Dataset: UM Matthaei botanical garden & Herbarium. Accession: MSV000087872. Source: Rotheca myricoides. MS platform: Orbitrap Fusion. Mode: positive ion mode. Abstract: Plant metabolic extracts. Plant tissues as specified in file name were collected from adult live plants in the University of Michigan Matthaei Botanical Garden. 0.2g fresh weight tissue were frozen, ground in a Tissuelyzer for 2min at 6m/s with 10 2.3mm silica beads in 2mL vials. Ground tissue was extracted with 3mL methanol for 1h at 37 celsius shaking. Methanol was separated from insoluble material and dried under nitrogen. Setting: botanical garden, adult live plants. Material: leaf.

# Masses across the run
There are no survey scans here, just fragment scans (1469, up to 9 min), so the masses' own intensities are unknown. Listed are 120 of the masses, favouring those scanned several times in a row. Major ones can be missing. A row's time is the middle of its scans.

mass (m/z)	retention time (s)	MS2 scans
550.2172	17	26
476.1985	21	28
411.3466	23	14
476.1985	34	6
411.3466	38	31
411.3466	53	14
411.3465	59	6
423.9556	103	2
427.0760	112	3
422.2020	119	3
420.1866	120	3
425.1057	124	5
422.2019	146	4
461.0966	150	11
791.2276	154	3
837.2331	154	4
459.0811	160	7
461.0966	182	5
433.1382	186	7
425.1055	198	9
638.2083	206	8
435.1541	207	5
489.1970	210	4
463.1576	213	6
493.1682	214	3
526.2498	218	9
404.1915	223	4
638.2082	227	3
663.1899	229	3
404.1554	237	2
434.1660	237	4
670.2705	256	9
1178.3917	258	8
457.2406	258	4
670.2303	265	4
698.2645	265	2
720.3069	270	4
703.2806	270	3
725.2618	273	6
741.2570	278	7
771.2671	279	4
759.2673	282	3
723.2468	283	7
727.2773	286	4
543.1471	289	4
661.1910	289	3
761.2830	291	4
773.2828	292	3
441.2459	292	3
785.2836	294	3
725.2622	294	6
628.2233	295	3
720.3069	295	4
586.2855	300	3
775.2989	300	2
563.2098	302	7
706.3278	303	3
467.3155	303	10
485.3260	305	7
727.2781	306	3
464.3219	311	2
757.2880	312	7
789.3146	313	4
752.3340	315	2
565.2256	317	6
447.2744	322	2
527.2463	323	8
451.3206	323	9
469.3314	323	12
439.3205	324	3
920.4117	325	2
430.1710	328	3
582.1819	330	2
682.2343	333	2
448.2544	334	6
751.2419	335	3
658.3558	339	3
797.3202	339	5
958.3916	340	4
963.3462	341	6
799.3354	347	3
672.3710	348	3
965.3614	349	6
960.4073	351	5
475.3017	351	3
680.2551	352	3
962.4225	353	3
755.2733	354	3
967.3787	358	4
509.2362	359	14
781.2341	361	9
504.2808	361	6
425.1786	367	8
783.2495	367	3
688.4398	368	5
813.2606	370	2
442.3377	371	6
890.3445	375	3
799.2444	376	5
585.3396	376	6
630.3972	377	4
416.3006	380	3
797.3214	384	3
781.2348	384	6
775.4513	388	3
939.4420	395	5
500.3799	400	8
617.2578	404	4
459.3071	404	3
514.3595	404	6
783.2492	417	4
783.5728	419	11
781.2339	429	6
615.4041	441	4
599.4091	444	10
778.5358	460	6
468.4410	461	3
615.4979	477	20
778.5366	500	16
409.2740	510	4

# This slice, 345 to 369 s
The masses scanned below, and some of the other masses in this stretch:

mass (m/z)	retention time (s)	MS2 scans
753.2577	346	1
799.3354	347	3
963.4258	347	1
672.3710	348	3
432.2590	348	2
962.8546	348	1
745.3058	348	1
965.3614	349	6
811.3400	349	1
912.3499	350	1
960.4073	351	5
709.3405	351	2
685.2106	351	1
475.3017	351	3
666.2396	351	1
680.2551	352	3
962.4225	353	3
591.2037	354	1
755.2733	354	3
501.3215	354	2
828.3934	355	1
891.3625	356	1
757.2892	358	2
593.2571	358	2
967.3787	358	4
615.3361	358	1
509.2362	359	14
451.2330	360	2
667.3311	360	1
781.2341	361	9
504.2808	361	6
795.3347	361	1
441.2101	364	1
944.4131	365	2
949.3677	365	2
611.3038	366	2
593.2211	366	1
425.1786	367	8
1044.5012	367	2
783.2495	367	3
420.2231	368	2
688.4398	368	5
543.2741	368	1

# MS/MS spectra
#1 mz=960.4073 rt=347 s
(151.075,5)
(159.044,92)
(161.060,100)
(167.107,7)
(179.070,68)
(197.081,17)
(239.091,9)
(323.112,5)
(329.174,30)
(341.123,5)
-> Tentative composition C44H66NO22+.
Peaks:
  341.123 C16H21O8+
  329.174 C20H25O4+
  323.112 C16H19O7+
  239.091 C12H15O5+
  197.081 C10H13O4+
  179.070 C10H11O3+
  167.107 C10H15O2+
  161.060 C10H9O2+
  159.044 C10H7O2+
  151.075 C9H11O2+

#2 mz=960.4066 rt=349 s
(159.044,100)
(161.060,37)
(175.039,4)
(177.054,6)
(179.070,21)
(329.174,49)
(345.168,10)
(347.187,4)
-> Tentative composition C44H66NO22+.
Peaks:
  345.168 C20H25O5+
  329.174 C20H25O4+
  179.070 C10H11O3+
  177.054 C10H9O3+
  161.060 C10H9O2+
  159.044 C10H7O2+

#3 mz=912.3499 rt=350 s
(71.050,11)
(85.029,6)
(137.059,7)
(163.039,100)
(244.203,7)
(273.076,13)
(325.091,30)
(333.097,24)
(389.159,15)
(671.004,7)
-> Small ions: 85.029 C4H5O2+, 71.050 C4H7O+.

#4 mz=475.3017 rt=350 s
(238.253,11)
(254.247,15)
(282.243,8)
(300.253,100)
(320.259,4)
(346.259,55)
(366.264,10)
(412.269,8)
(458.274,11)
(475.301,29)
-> Tentative composition C23H43N2O8+.
Peaks:
  475.301 C23H43N2O8+ (precursor)
  458.274 C23H40NO8+ (loss of NH3)
  412.269 C22H38NO6+ (loss of CH5NO2)
  366.264 C21H36NO4+
  346.259 C18H36NO5+
  300.253 C17H34NO3+
  282.243 C17H32NO2+
  254.247 C16H32NO+
  238.253 C16H32N+

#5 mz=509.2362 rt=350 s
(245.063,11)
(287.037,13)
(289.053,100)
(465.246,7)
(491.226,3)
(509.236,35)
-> Likely formula C24H38O10 ([M+Na]+, ion C24H38NaO10+).
Peaks:
  509.236 C24H38NaO10+ (precursor)
  465.246 C23H38NaO8+ (loss of CO2)
  289.053 C9H14NaO9+
  287.037 C9H12NaO9+
  245.063 C8H14NaO7+

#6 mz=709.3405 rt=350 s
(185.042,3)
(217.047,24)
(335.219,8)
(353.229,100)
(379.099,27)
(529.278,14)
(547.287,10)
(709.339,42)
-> Likely formula C34H54O14 ([M+Na]+, ion C34H54NaO14+).
Peaks:
  709.339 C34H54NaO14+ (precursor)
  547.287 C28H44NaO9+
  529.278 C28H42NaO8+
  379.099 C16H20NaO9+
  353.229 C18H34NaO5+
  335.219 C18H32NaO4+
  217.047 C10H10NaO4+

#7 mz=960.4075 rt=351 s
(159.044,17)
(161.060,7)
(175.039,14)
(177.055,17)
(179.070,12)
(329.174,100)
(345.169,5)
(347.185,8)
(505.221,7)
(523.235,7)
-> Tentative composition C44H66NO22+.
Peaks:
  505.221 C30H33O7+
  347.185 C20H27O5+
  345.169 C20H25O5+
  329.174 C20H25O4+
  179.070 C10H11O3+
  177.055 C10H9O3+
  175.039 C10H7O3+
  161.060 C10H9O2+
  159.044 C10H7O2+

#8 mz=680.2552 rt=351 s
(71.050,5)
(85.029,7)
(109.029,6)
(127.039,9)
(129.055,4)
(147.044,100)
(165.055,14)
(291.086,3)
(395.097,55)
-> Likely formula C32H38O15 ([M+NH4]+, ion C32H42NO15+). Likely class: Cinnamic acids and derivatives.
Peaks:
  395.097 C18H19O10+
  165.055 C9H9O3+
  147.044 C9H7O2+
  129.055 C6H9O3+
  127.039 C6H7O3+
  109.029 C6H5O2+
  85.029 C4H5O2+
  71.050 C4H7O+

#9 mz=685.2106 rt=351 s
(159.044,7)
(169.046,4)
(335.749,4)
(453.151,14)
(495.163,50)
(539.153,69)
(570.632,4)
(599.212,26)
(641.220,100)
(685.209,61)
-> Appears at about the same time as scan 8, and together they fit one molecule, C32H38O15, as [M+NH4]+ there and [M+Na]+ here. Going by this scan only: Ion formula C34H37O15+; adduct and structure open. A better scan would help confirm this.

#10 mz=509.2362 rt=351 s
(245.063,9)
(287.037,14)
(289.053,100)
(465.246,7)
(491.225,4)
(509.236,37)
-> Likely formula C24H38O10 ([M+Na]+, ion C24H38NaO10+).
Peaks:
  509.236 C24H38NaO10+ (precursor)
  465.246 C23H38NaO8+ (loss of CO2)
  289.053 C9H14NaO9+
  287.037 C9H12NaO9+
  245.063 C8H14NaO7+

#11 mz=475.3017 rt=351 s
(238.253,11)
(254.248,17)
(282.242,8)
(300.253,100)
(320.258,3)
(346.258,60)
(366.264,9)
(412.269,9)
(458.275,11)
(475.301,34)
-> Tentative composition C23H43N2O8+.
Peaks:
  475.301 C23H43N2O8+ (precursor)
  458.275 C23H40NO8+ (loss of NH3)
  412.269 C22H38NO6+ (loss of CH5NO2)
  366.264 C21H36NO4+
  346.258 C18H36NO5+
  300.253 C17H34NO3+
  282.242 C17H32NO2+
  254.248 C16H32NO+
  238.253 C16H32N+

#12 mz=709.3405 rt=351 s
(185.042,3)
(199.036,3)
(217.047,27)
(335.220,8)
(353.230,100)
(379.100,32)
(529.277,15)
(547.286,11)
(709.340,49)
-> Likely formula C34H54O14 ([M+Na]+, ion C34H54NaO14+).
Peaks:
  709.340 C34H54NaO14+ (precursor)
  547.286 C28H44NaO9+
  529.277 C28H42NaO8+
  379.100 C16H20NaO9+
  353.230 C18H34NaO5+
  335.220 C18H32NaO4+
  217.047 C10H10NaO4+

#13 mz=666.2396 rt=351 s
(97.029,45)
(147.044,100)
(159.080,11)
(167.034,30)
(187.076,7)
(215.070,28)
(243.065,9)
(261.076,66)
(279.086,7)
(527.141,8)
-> Likely formula C31H36O15 ([M+NH4]+, ion C31H40NO15+).
Peaks:
  527.141 C23H27O14+
  279.086 C14H15O6+
  261.076 C14H13O5+
  243.065 C14H11O4+
  215.070 C13H11O3+
  187.076 C12H11O2+
  167.034 C8H7O4+
  159.080 C11H11O+
  147.044 C9H7O2+
  97.029 C5H5O2+

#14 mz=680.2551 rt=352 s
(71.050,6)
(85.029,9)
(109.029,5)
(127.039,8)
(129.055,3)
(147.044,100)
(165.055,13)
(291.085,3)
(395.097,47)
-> Likely formula C32H38O15 ([M+NH4]+, ion C32H42NO15+). Likely class: Cinnamic acids and derivatives.
Peaks:
  395.097 C18H19O10+
  165.055 C9H9O3+
  147.044 C9H7O2+
  127.039 C6H7O3+
  109.029 C6H5O2+
  85.029 C4H5O2+
  71.050 C4H7O+

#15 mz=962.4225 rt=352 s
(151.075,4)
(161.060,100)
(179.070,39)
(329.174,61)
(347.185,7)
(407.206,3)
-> Likely formula C44H64O22 ([M+NH4]+, ion C44H68NO22+). Likely class: Prenol lipids. Another ion of the same compound would help confirm this.
Peaks:
  347.185 C20H27O5+
  329.174 C20H25O4+
  179.070 C10H11O3+
  161.060 C10H9O2+

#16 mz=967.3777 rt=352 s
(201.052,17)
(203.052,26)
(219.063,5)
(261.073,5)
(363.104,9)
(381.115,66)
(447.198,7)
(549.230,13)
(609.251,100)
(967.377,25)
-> Likely formula C44H64O22 ([M+Na]+, ion C44H64NaO22+). Likely class: Prenol lipids.
Peaks:
  967.377 C44H64NaO22+ (precursor)
  609.251 C28H42NaO13+
  549.230 C26H38NaO11+
  381.115 C16H22NaO9+
  363.104 C16H20NaO8+
  261.073 C12H14NaO5+
  219.063 C10H12NaO4+
  203.052 C6H12NaO6+
  201.052 C10H10NaO3+

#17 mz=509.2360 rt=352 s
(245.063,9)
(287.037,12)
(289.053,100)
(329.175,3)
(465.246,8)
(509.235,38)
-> Likely formula C24H38O10 ([M+Na]+, ion C24H38NaO10+).
Peaks:
  509.235 C24H38NaO10+ (precursor)
  465.246 C23H38NaO8+ (loss of CO2)
  289.053 C9H14NaO9+
  287.037 C9H12NaO9+
  245.063 C8H14NaO7+

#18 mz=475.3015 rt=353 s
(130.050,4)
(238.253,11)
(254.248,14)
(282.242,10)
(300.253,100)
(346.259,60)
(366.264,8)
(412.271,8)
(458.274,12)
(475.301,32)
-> Tentative composition C23H43N2O8+.
Peaks:
  475.301 C23H43N2O8+ (precursor)
  458.274 C23H40NO8+ (loss of NH3)
  412.271 C22H38NO6+ (loss of CH5NO2)
  366.264 C21H36NO4+
  346.259 C18H36NO5+
  300.253 C17H34NO3+
  282.242 C17H32NO2+
  254.248 C16H32NO+
  238.253 C16H32N+
  130.050 C5H8NO3+

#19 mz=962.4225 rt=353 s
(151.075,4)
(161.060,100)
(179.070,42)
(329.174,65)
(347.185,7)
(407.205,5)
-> Likely formula C44H64O22 ([M+NH4]+, ion C44H68NO22+). Likely class: Prenol lipids. Another ion of the same compound would help confirm this.
Peaks:
  407.205 C22H31O7+
  347.185 C20H27O5+
  329.174 C20H25O4+
  179.070 C10H11O3+
  161.060 C10H9O2+
  151.075 C9H11O2+

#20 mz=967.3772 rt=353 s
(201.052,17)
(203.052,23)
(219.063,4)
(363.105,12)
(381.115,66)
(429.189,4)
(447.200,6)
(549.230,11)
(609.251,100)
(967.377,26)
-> Likely formula C44H64O22 ([M+Na]+, ion C44H64NaO22+). Likely class: Prenol lipids.
Peaks:
  967.377 C44H64NaO22+ (precursor)
  609.251 C28H42NaO13+
  549.230 C26H38NaO11+
  381.115 C16H22NaO9+
  363.105 C16H20NaO8+
  203.052 C6H12NaO6+
  201.052 C10H10NaO3+

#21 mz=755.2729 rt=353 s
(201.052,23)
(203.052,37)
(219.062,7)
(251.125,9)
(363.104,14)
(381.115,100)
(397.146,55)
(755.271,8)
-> Candidate ion formulas, none certain: C33H48NaO18+ 0.75. If right, neutral C33H48O18, [M+Na]+. Assuming C33H48NaO18+: fragment formulas: 397.146 C17H26NaO9+, 381.115 C16H22NaO9+, 363.104 C16H20NaO8+, 251.125 C12H20NaO4+, 219.062 C10H12NaO4+, 203.052 C6H12NaO6+, 201.052 C10H10NaO3+.

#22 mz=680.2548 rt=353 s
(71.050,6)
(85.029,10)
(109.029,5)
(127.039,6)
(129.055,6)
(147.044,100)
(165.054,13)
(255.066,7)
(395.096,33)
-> Likely formula C32H38O15 ([M+NH4]+, ion C32H42NO15+). Likely class: Cinnamic acids and derivatives.
Peaks:
  395.096 C18H19O10+
  255.066 C15H11O4+
  165.054 C9H9O3+
  147.044 C9H7O2+
  129.055 C6H9O3+
  127.039 C6H7O3+
  109.029 C6H5O2+
  85.029 C4H5O2+
  71.050 C4H7O+

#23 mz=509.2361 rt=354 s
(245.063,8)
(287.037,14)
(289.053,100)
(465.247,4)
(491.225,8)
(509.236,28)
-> Likely formula C24H38O10 ([M+Na]+, ion C24H38NaO10+).
Peaks:
  509.236 C24H38NaO10+ (precursor)
  491.225 C24H36NaO9+ (loss of H2O)
  465.247 C23H38NaO8+ (loss of CO2)
  289.053 C9H14NaO9+
  287.037 C9H12NaO9+
  245.063 C8H14NaO7+

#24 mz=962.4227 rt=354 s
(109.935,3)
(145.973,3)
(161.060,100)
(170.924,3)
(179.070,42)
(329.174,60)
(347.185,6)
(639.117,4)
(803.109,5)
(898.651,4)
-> Likely formula C44H64O22 ([M+NH4]+, ion C44H68NO22+). Likely class: Prenol lipids. Another ion of the same compound would help confirm this.
Peaks:
  347.185 C20H27O5+
  329.174 C20H25O4+
  179.070 C10H11O3+
  161.060 C10H9O2+

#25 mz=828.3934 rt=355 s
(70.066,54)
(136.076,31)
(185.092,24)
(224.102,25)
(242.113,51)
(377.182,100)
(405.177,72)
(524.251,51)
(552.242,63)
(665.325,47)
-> Small ions: 70.066 C4H8N+.

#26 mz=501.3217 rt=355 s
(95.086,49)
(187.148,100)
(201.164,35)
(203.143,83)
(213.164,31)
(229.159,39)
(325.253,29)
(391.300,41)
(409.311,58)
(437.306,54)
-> Ion formula C30H45O6+; adduct and structure open.
Peaks:
  437.306 C29H41O3+ (loss of CH2O2 + H2O)
  409.311 C28H41O2+ (loss of C2H4O4)
  391.300 C28H39O+
  325.253 C23H33O+
  229.159 C16H21O+
  213.164 C16H21+
  203.143 C14H19O+
  201.164 C15H21+
  187.148 C14H19+
  95.086 C7H11+

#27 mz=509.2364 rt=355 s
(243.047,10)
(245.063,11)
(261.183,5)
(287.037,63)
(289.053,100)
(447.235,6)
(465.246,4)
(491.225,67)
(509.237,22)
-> Likely formula C24H38O10 ([M+Na]+, ion C24H38NaO10+).
Peaks:
  509.237 C24H38NaO10+ (precursor)
  491.225 C24H36NaO9+ (loss of H2O)
  465.246 C23H38NaO8+ (loss of CO2)
  447.235 C23H36NaO7+ (loss of CH2O3)
  289.053 C9H14NaO9+
  287.037 C9H12NaO9+
  261.183 C15H26NaO2+
  245.063 C8H14NaO7+
  243.047 C8H12NaO7+

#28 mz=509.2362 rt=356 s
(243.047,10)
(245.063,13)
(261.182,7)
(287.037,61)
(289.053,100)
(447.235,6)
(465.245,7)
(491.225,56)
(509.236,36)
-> Likely formula C24H38O10 ([M+Na]+, ion C24H38NaO10+).
Peaks:
  509.236 C24H38NaO10+ (precursor)
  491.225 C24H36NaO9+ (loss of H2O)
  465.245 C23H38NaO8+ (loss of CO2)
  447.235 C23H36NaO7+ (loss of CH2O3)
  289.053 C9H14NaO9+
  287.037 C9H12NaO9+
  261.182 C15H26NaO2+
  245.063 C8H14NaO7+
  243.047 C8H12NaO7+

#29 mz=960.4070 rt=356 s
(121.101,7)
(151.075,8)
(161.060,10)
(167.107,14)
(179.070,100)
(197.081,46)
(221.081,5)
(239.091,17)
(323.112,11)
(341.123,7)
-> Tentative composition C44H66NO22+. Another ion of the same compound would help confirm this.
Peaks:
  341.123 C16H21O8+
  323.112 C16H19O7+
  239.091 C12H15O5+
  221.081 C12H13O4+
  197.081 C10H13O4+
  179.070 C10H11O3+
  167.107 C10H15O2+
  161.060 C10H9O2+
  151.075 C9H11O2+
  121.101 C9H13+

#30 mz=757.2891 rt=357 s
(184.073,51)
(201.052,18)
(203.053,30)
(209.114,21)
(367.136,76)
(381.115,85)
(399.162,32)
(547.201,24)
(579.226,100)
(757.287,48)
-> Candidate ion formulas, none certain: C33H50NaO18+ 0.45.

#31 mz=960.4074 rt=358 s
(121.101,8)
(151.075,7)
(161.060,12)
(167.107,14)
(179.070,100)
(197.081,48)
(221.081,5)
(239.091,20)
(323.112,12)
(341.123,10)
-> Likely formula C44H62O22 ([M+NH4]+, ion C44H66NO22+). Another ion of the same compound would help confirm this.
Peaks:
  341.123 C16H21O8+
  323.112 C16H19O7+
  239.091 C12H15O5+
  221.081 C12H13O4+
  197.081 C10H13O4+
  179.070 C10H11O3+
  167.107 C10H15O2+
  161.060 C10H9O2+
  151.075 C9H11O2+
  121.101 C9H13+

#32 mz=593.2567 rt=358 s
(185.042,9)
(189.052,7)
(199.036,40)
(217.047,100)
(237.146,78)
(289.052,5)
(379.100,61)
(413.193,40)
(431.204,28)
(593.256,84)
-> Likely formula C28H42O12 ([M+Na]+, ion C28H42NaO12+).
Peaks:
  593.256 C28H42NaO12+ (precursor)
  431.204 C22H32NaO7+
  413.193 C22H30NaO6+
  379.100 C16H20NaO9+
  289.052 C9H14NaO9+
  237.146 C12H22NaO3+
  217.047 C10H10NaO4+
  199.036 C10H8NaO3+
  189.052 C9H10NaO3+
  185.042 C6H10NaO5+

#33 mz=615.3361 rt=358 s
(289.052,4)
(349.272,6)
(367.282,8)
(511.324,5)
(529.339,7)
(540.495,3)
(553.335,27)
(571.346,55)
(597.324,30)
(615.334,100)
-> Likely formula C29H52O12 ([M+Na]+, ion C29H52NaO12+).
Peaks:
  615.334 C29H52NaO12+ (precursor)
  597.324 C29H50NaO11+ (loss of H2O)
  571.346 C28H52NaO10+ (loss of CO2)
  553.335 C28H50NaO9+ (loss of CH2O3)
  529.339 C28H49O9+ (loss of CH3NaO3)
  511.324 C26H48NaO8+
  367.282 C20H40NaO4+
  349.272 C20H38NaO3+
  289.052 C9H14NaO9+

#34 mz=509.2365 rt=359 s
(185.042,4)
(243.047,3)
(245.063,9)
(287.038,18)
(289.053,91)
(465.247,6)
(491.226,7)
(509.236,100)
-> Likely formula C24H38O10 ([M+Na]+, ion C24H38NaO10+).
Peaks:
  509.236 C24H38NaO10+ (precursor)
  491.226 C24H36NaO9+ (loss of H2O)
  465.247 C23H38NaO8+ (loss of CO2)
  289.053 C9H14NaO9+
  287.038 C9H12NaO9+
  245.063 C8H14NaO7+
  185.042 C6H10NaO5+

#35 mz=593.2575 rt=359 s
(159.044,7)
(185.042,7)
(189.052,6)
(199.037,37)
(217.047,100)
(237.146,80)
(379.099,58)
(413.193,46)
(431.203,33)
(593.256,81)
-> Likely formula C28H42O12 ([M+Na]+, ion C28H42NaO12+).
Peaks:
  593.256 C28H42NaO12+ (precursor)
  431.203 C22H32NaO7+
  413.193 C22H30NaO6+
  379.099 C16H20NaO9+
  237.146 C12H22NaO3+
  217.047 C10H10NaO4+
  199.037 C10H8NaO3+
  189.052 C9H10NaO3+
  185.042 C6H10NaO5+
  159.044 C10H7O2+

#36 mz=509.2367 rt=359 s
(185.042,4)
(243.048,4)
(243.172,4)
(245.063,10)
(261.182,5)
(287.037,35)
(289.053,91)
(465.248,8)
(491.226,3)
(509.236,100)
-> Likely formula C24H38O10 ([M+Na]+, ion C24H38NaO10+).
Peaks:
  509.236 C24H38NaO10+ (precursor)
  465.248 C23H38NaO8+ (loss of CO2)
  289.053 C9H14NaO9+
  287.037 C9H12NaO9+
  261.182 C15H26NaO2+
  245.063 C8H14NaO7+
  243.048 C8H12NaO7+
  185.042 C6H10NaO5+

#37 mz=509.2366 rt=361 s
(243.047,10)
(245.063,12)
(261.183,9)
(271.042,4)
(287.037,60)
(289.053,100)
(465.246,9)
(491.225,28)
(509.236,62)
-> Likely formula C24H38O10 ([M+Na]+, ion C24H38NaO10+).
Peaks:
  509.236 C24H38NaO10+ (precursor)
  491.225 C24H36NaO9+ (loss of H2O)
  465.246 C23H38NaO8+ (loss of CO2)
  289.053 C9H14NaO9+
  287.037 C9H12NaO9+
  261.183 C15H26NaO2+
  245.063 C8H14NaO7+
  243.047 C8H12NaO7+

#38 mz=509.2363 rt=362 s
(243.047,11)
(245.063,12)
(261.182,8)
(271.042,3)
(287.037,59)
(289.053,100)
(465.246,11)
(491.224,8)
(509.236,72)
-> Likely formula C24H38O10 ([M+Na]+, ion C24H38NaO10+).
Peaks:
  509.236 C24H38NaO10+ (precursor)
  491.224 C24H36NaO9+ (loss of H2O)
  465.246 C23H38NaO8+ (loss of CO2)
  289.053 C9H14NaO9+
  287.037 C9H12NaO9+
  261.182 C15H26NaO2+
  245.063 C8H14NaO7+
  243.047 C8H12NaO7+

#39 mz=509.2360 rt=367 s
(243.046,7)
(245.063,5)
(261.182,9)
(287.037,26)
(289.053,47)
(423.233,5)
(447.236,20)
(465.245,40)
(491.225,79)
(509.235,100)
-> Likely formula C24H38O10 ([M+Na]+, ion C24H38NaO10+).
Peaks:
  509.235 C24H38NaO10+ (precursor)
  491.225 C24H36NaO9+ (loss of H2O)
  465.245 C23H38NaO8+ (loss of CO2)
  447.236 C23H36NaO7+ (loss of CH2O3)
  289.053 C9H14NaO9+
  287.037 C9H12NaO9+
  261.182 C15H26NaO2+
  245.063 C8H14NaO7+

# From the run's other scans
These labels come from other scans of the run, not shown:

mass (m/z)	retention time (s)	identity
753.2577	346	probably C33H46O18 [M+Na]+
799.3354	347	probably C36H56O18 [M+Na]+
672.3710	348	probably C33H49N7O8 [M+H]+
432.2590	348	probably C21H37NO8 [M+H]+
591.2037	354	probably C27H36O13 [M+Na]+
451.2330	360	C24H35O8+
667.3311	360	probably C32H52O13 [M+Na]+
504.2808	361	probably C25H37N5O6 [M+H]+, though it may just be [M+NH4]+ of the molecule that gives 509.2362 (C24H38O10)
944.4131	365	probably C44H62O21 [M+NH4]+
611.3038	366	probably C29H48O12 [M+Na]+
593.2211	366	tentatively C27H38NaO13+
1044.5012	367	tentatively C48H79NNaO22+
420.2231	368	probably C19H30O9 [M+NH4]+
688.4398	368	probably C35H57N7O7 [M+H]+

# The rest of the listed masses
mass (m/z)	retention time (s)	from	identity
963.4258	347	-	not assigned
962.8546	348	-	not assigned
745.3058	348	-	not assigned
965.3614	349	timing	probably [M+Na]+ of the molecule that gives 960.4073 (C44H62O22)
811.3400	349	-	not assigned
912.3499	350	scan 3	not assigned
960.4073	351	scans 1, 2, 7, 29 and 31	probably C44H62O22 [M+NH4]+
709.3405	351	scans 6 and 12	probably C34H54O14 [M+Na]+
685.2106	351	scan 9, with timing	probably C34H37O15+, though it may just be [M+Na]+ of the molecule that gives 680.2551 (C32H38O15)
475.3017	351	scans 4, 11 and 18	tentatively C23H43N2O8+
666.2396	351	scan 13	probably C31H36O15 [M+NH4]+
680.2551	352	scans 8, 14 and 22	probably C32H38O15 [M+NH4]+
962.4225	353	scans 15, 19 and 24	probably C44H64O22 [M+NH4]+
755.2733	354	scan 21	not assigned
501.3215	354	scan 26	C30H45O6+
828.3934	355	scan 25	not assigned
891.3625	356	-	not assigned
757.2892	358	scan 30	not assigned
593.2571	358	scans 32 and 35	probably C28H42O12 [M+Na]+
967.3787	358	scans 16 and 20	probably C44H64O22 [M+Na]+
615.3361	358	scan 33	probably C29H52O12 [M+Na]+
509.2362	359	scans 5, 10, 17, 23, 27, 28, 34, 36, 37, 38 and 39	probably C24H38O10 [M+Na]+
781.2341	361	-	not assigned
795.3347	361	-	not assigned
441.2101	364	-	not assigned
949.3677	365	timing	probably [M+Na]+ of the molecule that gives 944.4131 (C44H62O21)
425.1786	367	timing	probably [M+Na]+ of the molecule that gives 420.2231 (C19H30O9)
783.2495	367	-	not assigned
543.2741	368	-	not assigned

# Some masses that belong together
- At 351 s, 2 masses probably come from one molecule, C44H62O22: 960.4073 [M+NH4]+ and 965.3614 [M+Na]+.
- At 365 s, 2 masses probably come from one molecule, C44H62O21: 944.4131 [M+NH4]+ and 949.3677 [M+Na]+.
- At 368 s, 2 masses probably come from one molecule, C19H30O9: 420.2231 [M+NH4]+ and 425.1786 [M+Na]+.